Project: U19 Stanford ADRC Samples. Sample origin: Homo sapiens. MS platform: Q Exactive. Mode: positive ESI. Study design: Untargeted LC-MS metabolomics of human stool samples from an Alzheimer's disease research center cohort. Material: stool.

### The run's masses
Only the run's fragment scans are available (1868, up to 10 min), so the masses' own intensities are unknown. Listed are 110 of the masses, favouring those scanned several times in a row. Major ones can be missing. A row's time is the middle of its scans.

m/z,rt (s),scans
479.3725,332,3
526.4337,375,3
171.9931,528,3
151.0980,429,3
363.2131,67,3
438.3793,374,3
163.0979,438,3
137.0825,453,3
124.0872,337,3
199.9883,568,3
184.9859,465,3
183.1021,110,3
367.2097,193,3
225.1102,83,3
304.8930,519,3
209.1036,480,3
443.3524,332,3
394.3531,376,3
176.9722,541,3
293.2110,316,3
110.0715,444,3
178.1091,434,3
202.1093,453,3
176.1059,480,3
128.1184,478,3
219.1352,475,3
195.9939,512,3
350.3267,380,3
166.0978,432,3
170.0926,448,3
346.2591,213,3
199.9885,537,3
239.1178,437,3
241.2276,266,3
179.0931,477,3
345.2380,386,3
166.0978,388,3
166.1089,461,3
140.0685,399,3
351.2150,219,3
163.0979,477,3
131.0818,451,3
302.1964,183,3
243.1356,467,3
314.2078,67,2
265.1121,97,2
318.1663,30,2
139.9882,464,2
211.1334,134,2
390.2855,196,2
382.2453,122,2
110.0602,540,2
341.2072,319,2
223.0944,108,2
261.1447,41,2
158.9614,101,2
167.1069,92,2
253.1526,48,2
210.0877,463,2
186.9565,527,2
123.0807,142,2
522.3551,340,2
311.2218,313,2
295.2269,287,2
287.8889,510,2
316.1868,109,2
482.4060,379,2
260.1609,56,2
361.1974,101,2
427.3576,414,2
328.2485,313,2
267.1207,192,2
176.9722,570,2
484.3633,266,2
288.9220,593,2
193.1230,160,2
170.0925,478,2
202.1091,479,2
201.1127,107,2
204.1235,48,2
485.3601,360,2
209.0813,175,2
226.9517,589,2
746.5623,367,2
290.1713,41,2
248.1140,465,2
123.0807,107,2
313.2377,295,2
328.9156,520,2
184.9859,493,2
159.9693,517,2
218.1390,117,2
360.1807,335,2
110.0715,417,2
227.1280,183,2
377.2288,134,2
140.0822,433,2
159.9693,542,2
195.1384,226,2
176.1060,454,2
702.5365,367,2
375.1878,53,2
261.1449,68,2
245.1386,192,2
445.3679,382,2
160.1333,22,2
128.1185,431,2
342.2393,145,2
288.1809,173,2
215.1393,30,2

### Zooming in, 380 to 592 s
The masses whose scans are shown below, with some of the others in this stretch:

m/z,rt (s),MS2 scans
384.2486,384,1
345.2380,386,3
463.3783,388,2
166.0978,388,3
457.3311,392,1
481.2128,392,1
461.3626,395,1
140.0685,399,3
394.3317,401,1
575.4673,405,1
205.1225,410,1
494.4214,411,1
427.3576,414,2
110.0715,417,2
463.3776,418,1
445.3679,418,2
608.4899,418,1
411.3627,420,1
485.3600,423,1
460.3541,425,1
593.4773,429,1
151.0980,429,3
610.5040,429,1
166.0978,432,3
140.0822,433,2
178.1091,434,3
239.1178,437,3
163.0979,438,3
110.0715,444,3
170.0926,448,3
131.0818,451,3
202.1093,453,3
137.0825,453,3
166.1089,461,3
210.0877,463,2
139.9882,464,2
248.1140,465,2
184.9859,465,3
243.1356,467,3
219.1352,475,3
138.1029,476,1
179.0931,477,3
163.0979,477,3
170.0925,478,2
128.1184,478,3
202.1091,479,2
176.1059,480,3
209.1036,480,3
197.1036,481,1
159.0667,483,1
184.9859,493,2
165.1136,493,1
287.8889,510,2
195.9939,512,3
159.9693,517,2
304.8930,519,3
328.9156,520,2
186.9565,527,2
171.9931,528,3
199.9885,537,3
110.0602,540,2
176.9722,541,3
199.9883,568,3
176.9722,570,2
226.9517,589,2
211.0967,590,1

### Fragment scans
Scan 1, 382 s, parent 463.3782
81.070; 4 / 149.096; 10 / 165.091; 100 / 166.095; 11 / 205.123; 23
Ion formula C29H51O4+; adduct and structure open. Likely class: Prenol lipids.
Fragment ions: 205.123 C13H17O2+; 165.091 C10H13O2+; 149.096 C10H13O+; 81.070 C6H9+

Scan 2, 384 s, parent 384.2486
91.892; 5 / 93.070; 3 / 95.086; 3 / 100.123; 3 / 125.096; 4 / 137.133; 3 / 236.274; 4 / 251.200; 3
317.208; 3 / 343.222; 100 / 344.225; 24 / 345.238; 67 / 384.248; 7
Candidate ion formulas, none certain: C19H34N3O5+ 0.09.

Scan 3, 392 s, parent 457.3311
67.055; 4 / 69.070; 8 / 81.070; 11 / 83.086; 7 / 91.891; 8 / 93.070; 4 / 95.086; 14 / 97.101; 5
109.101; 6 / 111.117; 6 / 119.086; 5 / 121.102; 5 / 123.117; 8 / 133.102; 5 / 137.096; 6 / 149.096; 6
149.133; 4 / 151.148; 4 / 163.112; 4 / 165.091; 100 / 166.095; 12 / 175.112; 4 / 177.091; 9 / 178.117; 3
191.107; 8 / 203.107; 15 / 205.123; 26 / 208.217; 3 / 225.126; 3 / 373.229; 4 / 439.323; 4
Ion formula C29H45O4+; adduct and structure open. Likely class: Prenol lipids.
Fragment ions: 205.123 C13H17O2+; 203.107 C13H15O2+; 191.107 C12H15O2+; 177.091 C11H13O2+; 165.091 C10H13O2+; 149.096 C10H13O+; 137.096 C9H13O+; 133.102 C10H13+; 123.117 C9H15+; 121.102 C9H13+; 119.086 C9H11+; 111.117 C8H15+; 109.101 C8H13+; 97.101 C7H13+; 95.086 C7H11+; 93.070 C7H9+; 83.086 C6H11+; 81.070 C6H9+; 69.070 C5H9+

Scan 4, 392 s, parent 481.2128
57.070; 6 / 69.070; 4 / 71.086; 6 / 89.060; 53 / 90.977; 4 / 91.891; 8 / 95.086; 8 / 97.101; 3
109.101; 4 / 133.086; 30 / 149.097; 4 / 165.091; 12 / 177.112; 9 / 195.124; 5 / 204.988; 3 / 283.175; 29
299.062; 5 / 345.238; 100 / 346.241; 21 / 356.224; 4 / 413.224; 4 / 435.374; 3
Low-mass fragments fit 165.091 C10H13O2+, 133.086 C6H13O3+, 95.086 C7H11+, 89.060 C4H9O2+, 71.086 C5H11+, 57.070 C4H9+.

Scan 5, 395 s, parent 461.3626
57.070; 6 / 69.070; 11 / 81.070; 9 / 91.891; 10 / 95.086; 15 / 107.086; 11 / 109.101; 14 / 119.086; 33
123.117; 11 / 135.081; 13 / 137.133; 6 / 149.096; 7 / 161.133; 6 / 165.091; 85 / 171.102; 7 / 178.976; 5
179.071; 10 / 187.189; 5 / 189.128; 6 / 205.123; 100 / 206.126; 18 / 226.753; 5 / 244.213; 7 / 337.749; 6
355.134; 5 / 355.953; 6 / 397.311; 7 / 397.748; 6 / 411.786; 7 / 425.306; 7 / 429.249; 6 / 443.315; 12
C29H49O4+; most likely C29H48O4 as [M+H]+. No structure assigned. Likely class: Prenol lipids.
Ranked candidates for C29H48O4 [M+H]+: 13'-carboxy-alpha-tocopherol, Cc1c(C)c2c(c(C)c1O)CCC(C)(CCCC(C)CCCC(C)CCCC(C)C(=O)O)O2: 21%; not listed: 79%
Fragment ions: 397.311 C27H41O2+; 205.123 C13H17O2+; 189.128 C13H17O+; 179.071 C10H11O3+; 171.102 C9H15O3+; 165.091 C10H13O2+; 161.133 C12H17+; 149.096 C10H13O+; 137.133 C10H17+; 135.081 C9H11O+; 123.117 C9H15+; 119.086 C9H11+; 109.101 C8H13+; 107.086 C8H11+; 95.086 C7H11+; 81.070 C6H9+; 69.070 C5H9+; 57.070 C4H9+

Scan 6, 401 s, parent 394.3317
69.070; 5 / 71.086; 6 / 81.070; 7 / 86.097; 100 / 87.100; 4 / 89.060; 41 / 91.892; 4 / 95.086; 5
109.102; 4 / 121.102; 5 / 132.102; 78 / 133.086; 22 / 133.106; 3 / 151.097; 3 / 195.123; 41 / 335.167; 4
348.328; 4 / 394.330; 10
C24H44NO3+; most likely C24H43NO3 as [M+H]+. No structure assigned. Likely class: Carboxylic acids and derivatives.
Fragment ions: 394.330 precursor; 132.102 C6H14NO2+; 121.102 C9H13+; 95.086 C7H11+; 86.097 C5H12N+; 81.070 C6H9+; 71.086 C5H11+; 69.070 C5H9+

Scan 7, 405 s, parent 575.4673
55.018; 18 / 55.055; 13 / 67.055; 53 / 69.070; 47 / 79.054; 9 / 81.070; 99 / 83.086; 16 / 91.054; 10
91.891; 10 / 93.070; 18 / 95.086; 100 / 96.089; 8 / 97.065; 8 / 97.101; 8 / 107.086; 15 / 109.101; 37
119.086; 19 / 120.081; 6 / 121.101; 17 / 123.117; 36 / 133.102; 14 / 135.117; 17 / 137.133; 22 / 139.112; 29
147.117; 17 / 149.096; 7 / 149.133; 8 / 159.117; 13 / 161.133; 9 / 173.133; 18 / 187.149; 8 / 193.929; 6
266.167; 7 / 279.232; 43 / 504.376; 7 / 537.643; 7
Tentative composition C36H63O5+. Likely class: Glycerolipids.
Fragment ions: 279.232 C18H31O2+; 187.149 C14H19+; 173.133 C13H17+; 161.133 C12H17+; 159.117 C12H15+; 149.133 C11H17+; 149.096 C10H13O+; 147.117 C11H15+; 139.112 C9H15O+; 137.133 C10H17+; 135.117 C10H15+; 133.102 C10H13+; 123.117 C9H15+; 121.101 C9H13+; 119.086 C9H11+; 109.101 C8H13+; 107.086 C8H11+; 97.101 C7H13+; 97.065 C6H9O+; 95.086 C7H11+; 93.070 C7H9+; 91.054 C7H7+; 83.086 C6H11+; 81.070 C6H9+; 79.054 C6H7+; 69.070 C5H9+; 67.055 C5H7+; 55.055 C4H7+; 55.018 C3H3O+

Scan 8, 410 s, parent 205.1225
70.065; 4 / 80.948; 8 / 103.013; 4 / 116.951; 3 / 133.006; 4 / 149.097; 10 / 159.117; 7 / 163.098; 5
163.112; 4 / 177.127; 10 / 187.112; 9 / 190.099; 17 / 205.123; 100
Losses from the precursor: H2O to 187.112, CO to 177.127, C2H2O to 163.112, CH2O2 to 159.117. Low-mass fragments fit 163.112 C11H15O+, 159.117 C12H15+, 149.097 C10H13O+, 70.065 C4H8N+.

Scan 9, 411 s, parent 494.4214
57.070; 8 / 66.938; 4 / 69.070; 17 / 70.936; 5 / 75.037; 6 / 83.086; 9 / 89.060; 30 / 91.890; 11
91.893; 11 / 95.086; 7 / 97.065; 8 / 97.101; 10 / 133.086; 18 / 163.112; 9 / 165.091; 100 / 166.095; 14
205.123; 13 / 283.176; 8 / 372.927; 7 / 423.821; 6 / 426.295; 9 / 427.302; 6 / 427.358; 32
C30H56NO4+; most likely C30H52O4 as [M+NH4]+. No structure assigned. Likely class: Prenol lipids.
Fragment ions: 427.358 C29H47O2+; 205.123 C13H17O2+; 165.091 C10H13O2+; 163.112 C11H15O+; 97.101 C7H13+; 97.065 C6H9O+; 95.086 C7H11+; 83.086 C6H11+; 69.070 C5H9+; 57.070 C4H9+

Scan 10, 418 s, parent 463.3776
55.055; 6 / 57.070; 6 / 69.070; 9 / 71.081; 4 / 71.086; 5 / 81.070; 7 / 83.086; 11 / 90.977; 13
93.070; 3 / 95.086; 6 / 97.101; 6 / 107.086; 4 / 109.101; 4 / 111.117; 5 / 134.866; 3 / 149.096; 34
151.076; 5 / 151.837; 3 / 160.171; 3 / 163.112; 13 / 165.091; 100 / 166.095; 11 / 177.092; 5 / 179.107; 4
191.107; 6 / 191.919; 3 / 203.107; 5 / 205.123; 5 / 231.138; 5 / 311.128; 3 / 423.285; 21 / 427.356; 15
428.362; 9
[M+H]+ of C29H50O4; a weak lead is Cc1c(C)c2c(c(C)c1O)CCC(C)(CCCC(C)CCCC(C)(O)CCCC(C)(C)O)O2 or something close to it. Likely class: Prenol lipids. A better scan would help confirm this.
Ranked candidates for C29H50O4 [M+H]+: Cc1c(C)c2c(c(C)c1O)CCC(C)(CCCC(C)CCCC(C)(O)CCCC(C)(C)O)O2: 31%; Cc1c(C)c2c(c(C)c1O)CCC(C)(CCCC(C)CC(O)CC(C)CCCC(C)(C)O)O2: 5%; not listed: 64%
Fragment ions: 231.138 C15H19O2+; 205.123 C13H17O2+; 203.107 C13H15O2+; 191.107 C12H15O2+; 179.107 C11H15O2+; 177.092 C11H13O2+; 165.091 C10H13O2+; 163.112 C11H15O+; 151.076 C9H11O2+; 149.096 C10H13O+; 111.117 C8H15+; 109.101 C8H13+; 97.101 C7H13+; 95.086 C7H11+; 83.086 C6H11+; 81.070 C6H9+; 71.086 C5H11+; 69.070 C5H9+; 57.070 C4H9+; 55.055 C4H7+

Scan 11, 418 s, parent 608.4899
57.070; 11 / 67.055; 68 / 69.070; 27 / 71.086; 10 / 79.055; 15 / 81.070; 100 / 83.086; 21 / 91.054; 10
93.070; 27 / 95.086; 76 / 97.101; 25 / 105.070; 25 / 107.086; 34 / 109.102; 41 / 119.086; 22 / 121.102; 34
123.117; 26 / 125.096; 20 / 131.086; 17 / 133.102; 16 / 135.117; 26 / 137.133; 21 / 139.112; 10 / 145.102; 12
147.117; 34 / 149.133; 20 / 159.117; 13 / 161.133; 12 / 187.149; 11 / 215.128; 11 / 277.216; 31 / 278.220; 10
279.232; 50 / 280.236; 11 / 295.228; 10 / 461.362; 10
Candidate ion formulas, none certain: C36H66NO6+ 0.85. If right, neutral C36H62O6, [M+NH4]+. Assuming C36H66NO6+: fragments: 461.362 C29H49O4+, 295.228 C18H31O3+, 279.232 C18H31O2+, 277.216 C18H29O2+, 215.128 C11H19O4+, 187.149 C14H19+, 161.133 C12H17+, 159.117 C12H15+, 149.133 C11H17+, 147.117 C11H15+, 145.102 C11H13+, 139.112 C9H15O+, 137.133 C10H17+, 135.117 C10H15+, 133.102 C10H13+, 131.086 C10H11+, 125.096 C8H13O+, 123.117 C9H15+, 121.102 C9H13+, 119.086 C9H11+, 109.102 C8H13+, 107.086 C8H11+, 105.070 C8H9+, 97.101 C7H13+, 95.086 C7H11+, 93.070 C7H9+, 91.054 C7H7+, 83.086 C6H11+, 81.070 C6H9+, 79.055 C6H7+, 71.086 C5H11+, 69.070 C5H9+, 67.055 C5H7+, 57.070 C4H9+.

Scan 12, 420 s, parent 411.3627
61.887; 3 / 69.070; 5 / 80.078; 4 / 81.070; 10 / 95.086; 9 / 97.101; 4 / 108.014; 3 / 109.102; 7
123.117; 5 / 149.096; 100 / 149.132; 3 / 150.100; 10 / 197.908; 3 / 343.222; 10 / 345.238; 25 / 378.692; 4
Ion formula C29H47O+; adduct and structure open.
Fragment ions: 149.096 C10H13O+; 123.117 C9H15+; 109.102 C8H13+; 95.086 C7H11+; 81.070 C6H9+; 69.070 C5H9+

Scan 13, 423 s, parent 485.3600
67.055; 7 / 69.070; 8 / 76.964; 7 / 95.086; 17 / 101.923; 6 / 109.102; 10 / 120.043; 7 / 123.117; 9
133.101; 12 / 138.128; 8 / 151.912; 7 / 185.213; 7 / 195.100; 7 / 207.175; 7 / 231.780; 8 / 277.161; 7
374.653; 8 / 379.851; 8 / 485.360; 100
C29H50NaO4+; most likely C29H50O4 as [M+Na]+. No structure assigned. This ion alone may not settle the call.
Fragment ions: 485.360 precursor; 207.175 C14H23O+; 195.100 C9H16NaO3+; 133.101 C10H13+; 123.117 C9H15+; 109.102 C8H13+; 95.086 C7H11+; 69.070 C5H9+; 67.055 C5H7+

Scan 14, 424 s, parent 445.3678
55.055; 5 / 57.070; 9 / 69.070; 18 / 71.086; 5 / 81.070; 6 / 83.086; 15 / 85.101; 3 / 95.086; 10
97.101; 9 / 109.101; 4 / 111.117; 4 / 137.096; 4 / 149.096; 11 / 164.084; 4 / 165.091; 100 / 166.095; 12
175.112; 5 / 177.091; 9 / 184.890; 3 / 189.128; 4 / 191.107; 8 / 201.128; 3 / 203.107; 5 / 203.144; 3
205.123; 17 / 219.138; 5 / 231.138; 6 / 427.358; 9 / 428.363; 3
Comes out with scan 10, and together they fit one molecule, C29H50O4, as [M+H]+ there and [M+H-H2O]+ here. So this ion is probably C29H49O3+.
Fragment ions: 219.138 C14H19O2+; 205.123 C13H17O2+; 201.128 C14H17O+; 191.107 C12H15O2+; 177.091 C11H13O2+; 175.112 C12H15O+; 165.091 C10H13O2+; 149.096 C10H13O+; 137.096 C9H13O+; 109.101 C8H13+; 97.101 C7H13+; 95.086 C7H11+; 85.101 C6H13+; 83.086 C6H11+; 81.070 C6H9+; 71.086 C5H11+; 69.070 C5H9+; 57.070 C4H9+; 55.055 C4H7+

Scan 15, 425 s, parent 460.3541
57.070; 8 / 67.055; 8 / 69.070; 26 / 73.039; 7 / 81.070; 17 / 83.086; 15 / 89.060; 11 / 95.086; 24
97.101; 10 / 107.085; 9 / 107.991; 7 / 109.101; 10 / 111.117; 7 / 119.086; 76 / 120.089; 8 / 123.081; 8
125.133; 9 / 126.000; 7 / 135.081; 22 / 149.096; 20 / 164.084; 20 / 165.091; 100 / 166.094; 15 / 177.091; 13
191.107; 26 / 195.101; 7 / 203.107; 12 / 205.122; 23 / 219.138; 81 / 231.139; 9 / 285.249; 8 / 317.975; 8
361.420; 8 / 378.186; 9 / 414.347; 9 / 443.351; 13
Ion C27H46N3O3+; neutral C27H45N3O3, RDBE 7; structure open.
Fragment ions: 443.351 C27H45N3O2+•; 231.139 C15H19O2+; 219.138 C14H19O2+; 205.122 C13H17O2+; 203.107 C13H15O2+; 191.107 C12H15O2+; 177.091 C11H13O2+; 165.091 C10H13O2+; 164.084 C10H12O2+•; 149.096 C10H13O+; 135.081 C9H11O+; 125.133 C9H17+; 123.081 C8H11O+; 119.086 C9H11+; 111.117 C8H15+; 109.101 C8H13+; 107.085 C8H11+; 97.101 C7H13+; 95.086 C7H11+; 83.086 C6H11+; 81.070 C6H9+; 73.039 C2H5N2O+; 69.070 C5H9+; 67.055 C5H7+; 57.070 C4H9+

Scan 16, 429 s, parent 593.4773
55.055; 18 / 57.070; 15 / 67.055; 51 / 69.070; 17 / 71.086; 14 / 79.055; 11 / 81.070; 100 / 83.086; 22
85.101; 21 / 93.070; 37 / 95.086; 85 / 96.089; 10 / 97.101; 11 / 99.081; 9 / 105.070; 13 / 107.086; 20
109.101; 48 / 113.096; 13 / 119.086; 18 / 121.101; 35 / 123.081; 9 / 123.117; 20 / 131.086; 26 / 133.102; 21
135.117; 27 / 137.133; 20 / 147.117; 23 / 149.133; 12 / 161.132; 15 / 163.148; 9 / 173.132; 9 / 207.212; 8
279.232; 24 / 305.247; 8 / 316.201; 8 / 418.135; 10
Ion formula C36H65O6+; adduct and structure open.
Fragment ions: 305.247 C20H33O2+; 279.232 C18H31O2+; 173.132 C13H17+; 163.148 C12H19+; 161.132 C12H17+; 149.133 C11H17+; 147.117 C11H15+; 137.133 C10H17+; 135.117 C10H15+; 133.102 C10H13+; 131.086 C10H11+; 123.117 C9H15+; 123.081 C8H11O+; 121.101 C9H13+; 119.086 C9H11+; 113.096 C7H13O+; 109.101 C8H13+; 107.086 C8H11+; 105.070 C8H9+; 99.081 C6H11O+; 97.101 C7H13+; 95.086 C7H11+; 93.070 C7H9+; 85.101 C6H13+; 83.086 C6H11+; 81.070 C6H9+; 79.055 C6H7+; 71.086 C5H11+; 69.070 C5H9+; 67.055 C5H7+; 57.070 C4H9+; 55.055 C4H7+

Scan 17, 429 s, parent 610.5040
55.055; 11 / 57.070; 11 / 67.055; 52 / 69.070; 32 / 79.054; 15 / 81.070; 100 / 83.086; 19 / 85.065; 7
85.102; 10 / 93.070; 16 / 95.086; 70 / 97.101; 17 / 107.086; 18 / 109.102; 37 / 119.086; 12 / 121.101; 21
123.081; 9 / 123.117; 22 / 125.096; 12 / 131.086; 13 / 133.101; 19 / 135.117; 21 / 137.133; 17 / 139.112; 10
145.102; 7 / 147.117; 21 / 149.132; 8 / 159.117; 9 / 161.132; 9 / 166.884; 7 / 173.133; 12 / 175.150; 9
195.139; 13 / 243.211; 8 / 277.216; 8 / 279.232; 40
A weak lead: FA 36:4;O4, C36H64O6, [M+NH4]+.
Fragment ions: 279.232 C18H31O2+; 277.216 C18H29O2+; 243.211 C18H27+; 195.139 C12H19O2+; 173.133 C13H17+; 161.132 C12H17+; 159.117 C12H15+; 149.132 C11H17+; 147.117 C11H15+; 145.102 C11H13+; 139.112 C9H15O+; 137.133 C10H17+; 135.117 C10H15+; 133.101 C10H13+; 131.086 C10H11+; 125.096 C8H13O+; 123.117 C9H15+; 123.081 C8H11O+; 121.101 C9H13+; 119.086 C9H11+; 109.102 C8H13+; 107.086 C8H11+; 97.101 C7H13+; 95.086 C7H11+; 93.070 C7H9+; 85.102 C6H13+; 85.065 C5H9O+; 83.086 C6H11+; 81.070 C6H9+; 79.054 C6H7+; 69.070 C5H9+; 67.055 C5H7+; 57.070 C4H9+; 55.055 C4H7+

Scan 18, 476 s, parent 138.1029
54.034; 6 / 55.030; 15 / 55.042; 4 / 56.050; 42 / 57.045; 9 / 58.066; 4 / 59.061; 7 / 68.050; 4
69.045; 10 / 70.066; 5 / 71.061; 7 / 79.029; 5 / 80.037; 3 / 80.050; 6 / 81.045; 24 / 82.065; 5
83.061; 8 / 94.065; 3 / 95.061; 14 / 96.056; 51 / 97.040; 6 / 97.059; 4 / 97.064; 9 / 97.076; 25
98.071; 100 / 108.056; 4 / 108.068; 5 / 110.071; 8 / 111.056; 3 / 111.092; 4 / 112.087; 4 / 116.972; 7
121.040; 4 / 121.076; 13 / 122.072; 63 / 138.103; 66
Ion formula C7H12N3+; adduct and structure open.
Fragment ions: 138.103 precursor; 122.072 C6H8N3+ (loss of CH4); 121.076 C7H9N2+ (loss of NH3); 112.087 C5H10N3+ (loss of C2H2); 110.071 C5H8N3+ (loss of C2H4); 108.056 C5H6N3+ (loss of C2H6); 98.071 C4H8N3+ (loss of C3H4); 97.076 C5H9N2+ (loss of C2H3N); 96.056 C4H6N3+ (loss of C3H6); 95.061 C5H7N2+ (loss of C2H5N); 83.061 C4H7N2+ (loss of C3H5N); 82.065 C5H8N+ (loss of C2H4N2); 81.045 C4H5N2+ (loss of C3H7N); 80.050 C5H6N+ (loss of C2H6N2); 79.029 C4H3N2+ (loss of C3H9N); 71.061 C3H7N2+ (loss of C4H5N); 70.066 C4H8N+ (loss of C3H4N2); 69.045 C3H5N2+ (loss of C4H7N); 68.050 C4H6N+ (loss of C3H6N2); 59.061 C2H7N2+ (loss of C5H5N); 57.045 C2H5N2+ (loss of C5H7N); 56.050 C3H6N+ (loss of C4H6N2); 55.030 C2H3N2+ (loss of C5H9N); 54.034 C3H4N+ (loss of C4H8N2)

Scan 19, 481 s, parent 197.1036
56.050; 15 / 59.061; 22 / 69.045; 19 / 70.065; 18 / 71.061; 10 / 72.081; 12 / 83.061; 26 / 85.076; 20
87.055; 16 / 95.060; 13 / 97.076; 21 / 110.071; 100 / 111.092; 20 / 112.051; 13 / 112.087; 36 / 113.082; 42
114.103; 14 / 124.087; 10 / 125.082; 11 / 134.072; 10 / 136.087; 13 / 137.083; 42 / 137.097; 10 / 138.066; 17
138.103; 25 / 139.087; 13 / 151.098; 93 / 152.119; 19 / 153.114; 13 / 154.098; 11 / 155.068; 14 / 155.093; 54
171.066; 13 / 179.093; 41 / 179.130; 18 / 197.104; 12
C8H13N4O2+; most likely C8H12N4O2 as [M+H]+. No structure assigned.
Ranked candidates for C8H12N4O2 [M+H]+: 2-acetamido-3-(1H-imidazol-5-yl)propanamide, CC(=O)NC(Cc1cnc[nH]1)C(N)=O: 9%; N-acetyl-2-amino-3-(1H-imidazol-5-yl)propanamide, CC(=O)NC(=O)C(N)Cc1cnc[nH]1: 6%; CC(=N)NC(Cc1cnc[nH]1)C(=O)O (in silico): 3%; not listed: 82%
Fragment ions: 197.104 precursor; 179.093 C8H11N4O+ (loss of H2O); 155.093 C6H11N4O+ (loss of C2H2O); 154.098 C7H12N3O+ (loss of HNCO); 153.114 C7H13N4+ (loss of CO2); 151.098 C7H11N4+ (loss of CH2O2); 139.087 C7H11N2O+ (loss of CH2N2O); 138.103 C7H12N3+ (loss of CHNO2); 138.066 C6H8N3O+ (loss of C2H5NO); 137.083 C6H9N4+ (loss of C2H4O2); 136.087 C7H10N3+ (loss of CH3NO2); 134.072 C7H8N3+ (loss of CH5NO2); 125.082 C5H9N4+ (loss of C3H4O2); 124.087 C6H10N3+ (loss of C2H3NO2); 114.103 C5H12N3+ (loss of C3HNO2); 113.082 C4H9N4+ (loss of C4H4O2); 112.087 C5H10N3+ (loss of C3H3NO2); 112.051 C4H6N3O+ (loss of C4H7NO); 111.092 C6H11N2+ (loss of C2H2N2O2); 110.071 C5H8N3+ (loss of C3H5NO2); 97.076 C5H9N2+; 95.060 C5H7N2+; 87.055 C3H7N2O+; 85.076 C4H9N2+; 83.061 C4H7N2+; 72.081 C4H10N+; 71.061 C3H7N2+; 70.065 C4H8N+; 69.045 C3H5N2+; 59.061 C2H7N2+; 56.050 C3H6N+

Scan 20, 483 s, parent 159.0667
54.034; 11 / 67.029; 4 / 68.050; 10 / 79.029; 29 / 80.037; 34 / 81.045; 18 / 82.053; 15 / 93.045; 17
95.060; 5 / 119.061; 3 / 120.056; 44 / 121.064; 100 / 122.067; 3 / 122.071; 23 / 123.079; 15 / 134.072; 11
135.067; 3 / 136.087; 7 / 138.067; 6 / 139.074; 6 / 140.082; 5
Level 4: C8H7N4+.
Fragment ions: 120.056 C6H6N3+ (loss of C2HN); 93.045 C5H5N2+ (loss of C3H2N2); 81.045 C4H5N2+ (loss of C4H2N2); 80.037 C4H4N2+•; 79.029 C4H3N2+ (loss of C4H4N2); 54.034 C3H4N+

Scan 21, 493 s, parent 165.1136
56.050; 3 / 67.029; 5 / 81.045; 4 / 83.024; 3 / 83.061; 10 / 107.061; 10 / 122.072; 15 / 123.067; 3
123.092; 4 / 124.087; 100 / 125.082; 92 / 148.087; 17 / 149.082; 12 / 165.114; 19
Ion formula C8H13N4+; adduct and structure open.
Fragment ions: 165.114 precursor; 149.082 C7H9N4+ (loss of CH4); 148.087 C8H10N3+ (loss of NH3); 125.082 C5H9N4+ (loss of C3H4); 124.087 C6H10N3+ (loss of C2H3N); 123.092 C7H11N2+ (loss of CH2N2); 122.072 C6H8N3+ (loss of C2H5N); 107.061 C6H7N2+ (loss of C2H6N2); 83.061 C4H7N2+ (loss of C4H6N2); 67.029 C3H3N2+ (loss of C5H10N2)

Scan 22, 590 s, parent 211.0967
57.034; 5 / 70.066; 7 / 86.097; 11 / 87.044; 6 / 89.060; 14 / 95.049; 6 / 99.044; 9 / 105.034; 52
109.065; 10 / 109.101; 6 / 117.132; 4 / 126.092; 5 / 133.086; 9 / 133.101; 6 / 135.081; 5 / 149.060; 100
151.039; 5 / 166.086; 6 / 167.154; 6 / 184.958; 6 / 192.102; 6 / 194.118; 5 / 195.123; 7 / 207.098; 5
Low-mass fragments fit 135.081 C9H11O+, 133.101 C10H13+, 133.086 C6H13O3+, 109.101 C8H13+, 109.065 C7H9O+, 99.044 C5H7O2+, 95.049 C6H7O+, 89.060 C4H9O2+, 87.044 C4H7O2+, 70.066 C4H8N+.

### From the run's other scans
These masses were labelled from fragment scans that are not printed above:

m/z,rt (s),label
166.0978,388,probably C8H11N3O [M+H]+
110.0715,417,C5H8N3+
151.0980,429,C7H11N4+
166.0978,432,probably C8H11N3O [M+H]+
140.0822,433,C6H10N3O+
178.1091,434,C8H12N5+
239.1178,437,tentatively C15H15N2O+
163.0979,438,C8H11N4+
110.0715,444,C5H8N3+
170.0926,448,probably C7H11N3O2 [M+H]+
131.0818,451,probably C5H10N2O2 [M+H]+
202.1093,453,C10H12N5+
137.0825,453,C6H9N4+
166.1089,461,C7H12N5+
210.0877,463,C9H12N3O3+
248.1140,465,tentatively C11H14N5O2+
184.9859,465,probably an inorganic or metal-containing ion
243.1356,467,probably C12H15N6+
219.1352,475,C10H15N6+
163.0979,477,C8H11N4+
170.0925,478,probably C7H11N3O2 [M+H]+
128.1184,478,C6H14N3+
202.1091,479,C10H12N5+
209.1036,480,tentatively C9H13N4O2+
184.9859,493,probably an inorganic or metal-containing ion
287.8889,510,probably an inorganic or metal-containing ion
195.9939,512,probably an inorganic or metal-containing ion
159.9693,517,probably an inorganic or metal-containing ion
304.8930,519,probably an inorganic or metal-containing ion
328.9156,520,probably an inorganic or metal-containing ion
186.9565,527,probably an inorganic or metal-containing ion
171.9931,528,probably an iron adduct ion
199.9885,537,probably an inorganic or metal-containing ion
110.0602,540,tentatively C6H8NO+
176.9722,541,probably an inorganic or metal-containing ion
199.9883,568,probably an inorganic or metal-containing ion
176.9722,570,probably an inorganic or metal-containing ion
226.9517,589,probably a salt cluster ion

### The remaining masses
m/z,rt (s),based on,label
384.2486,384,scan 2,unknown
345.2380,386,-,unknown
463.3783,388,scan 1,C29H51O4+
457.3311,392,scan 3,C29H45O4+
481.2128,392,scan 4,unknown
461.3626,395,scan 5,probably C29H48O4 [M+H]+
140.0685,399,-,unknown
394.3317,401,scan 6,probably C24H43NO3 [M+H]+
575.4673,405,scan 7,tentatively C36H63O5+
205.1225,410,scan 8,unknown
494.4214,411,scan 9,probably C30H52O4 [M+NH4]+
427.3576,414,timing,probably [M+H-2H2O]+ of the molecule that gives 463.3776 (C29H50O4)
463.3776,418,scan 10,"tentatively Cc1c(C)c2c(c(C)c1O)CCC(C)(CCCC(C)CCCC(C)(O)CCCC(C)(C)O)O2 or an isomer, C29H50O4 [M+H]+"
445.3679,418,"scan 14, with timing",probably [M+H-H2O]+ of the molecule that gives 463.3776 (C29H50O4)
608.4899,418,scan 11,unknown
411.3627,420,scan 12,C29H47O+
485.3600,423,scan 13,probably C29H50O4 [M+Na]+
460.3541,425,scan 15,C27H46N3O3+
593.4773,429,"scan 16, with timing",probably [M+H]+ of the molecule that gives 610.5040 (tentatively FA 36:4;O4)
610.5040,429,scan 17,"tentatively FA 36:4;O4, C36H64O6 [M+NH4]+"
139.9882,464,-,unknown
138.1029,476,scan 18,C7H12N3+
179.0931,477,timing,probably [M+H-H2O]+ of the molecule that gives 197.1036 (C8H12N4O2)
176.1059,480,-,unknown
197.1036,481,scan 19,probably C8H12N4O2 [M+H]+
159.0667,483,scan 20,C8H7N4+
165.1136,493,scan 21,C8H13N4+
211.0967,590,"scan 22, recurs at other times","unknown (perhaps background, or a peak's tail)"

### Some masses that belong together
- At 418 s, 3 masses probably come from one molecule, tentatively Cc1c(C)c2c(c(C)c1O)CCC(C)(CCCC(C)CCCC(C)(O)CCCC(C)(C)O)O2 or an isomer (C29H50O4): 463.3776 [M+H]+, 445.3679 [M+H-H2O]+ and 427.3576 [M+H-2H2O]+.
- At 429 s, 2 masses probably come from one molecule, tentatively FA 36:4;O4 (C36H64O6): 610.5040 [M+NH4]+ and 593.4773 [M+H]+.
- At 481 s, 2 masses probably come from one molecule, C8H12N4O2: 197.1036 [M+H]+ and 179.0931 [M+H-H2O]+.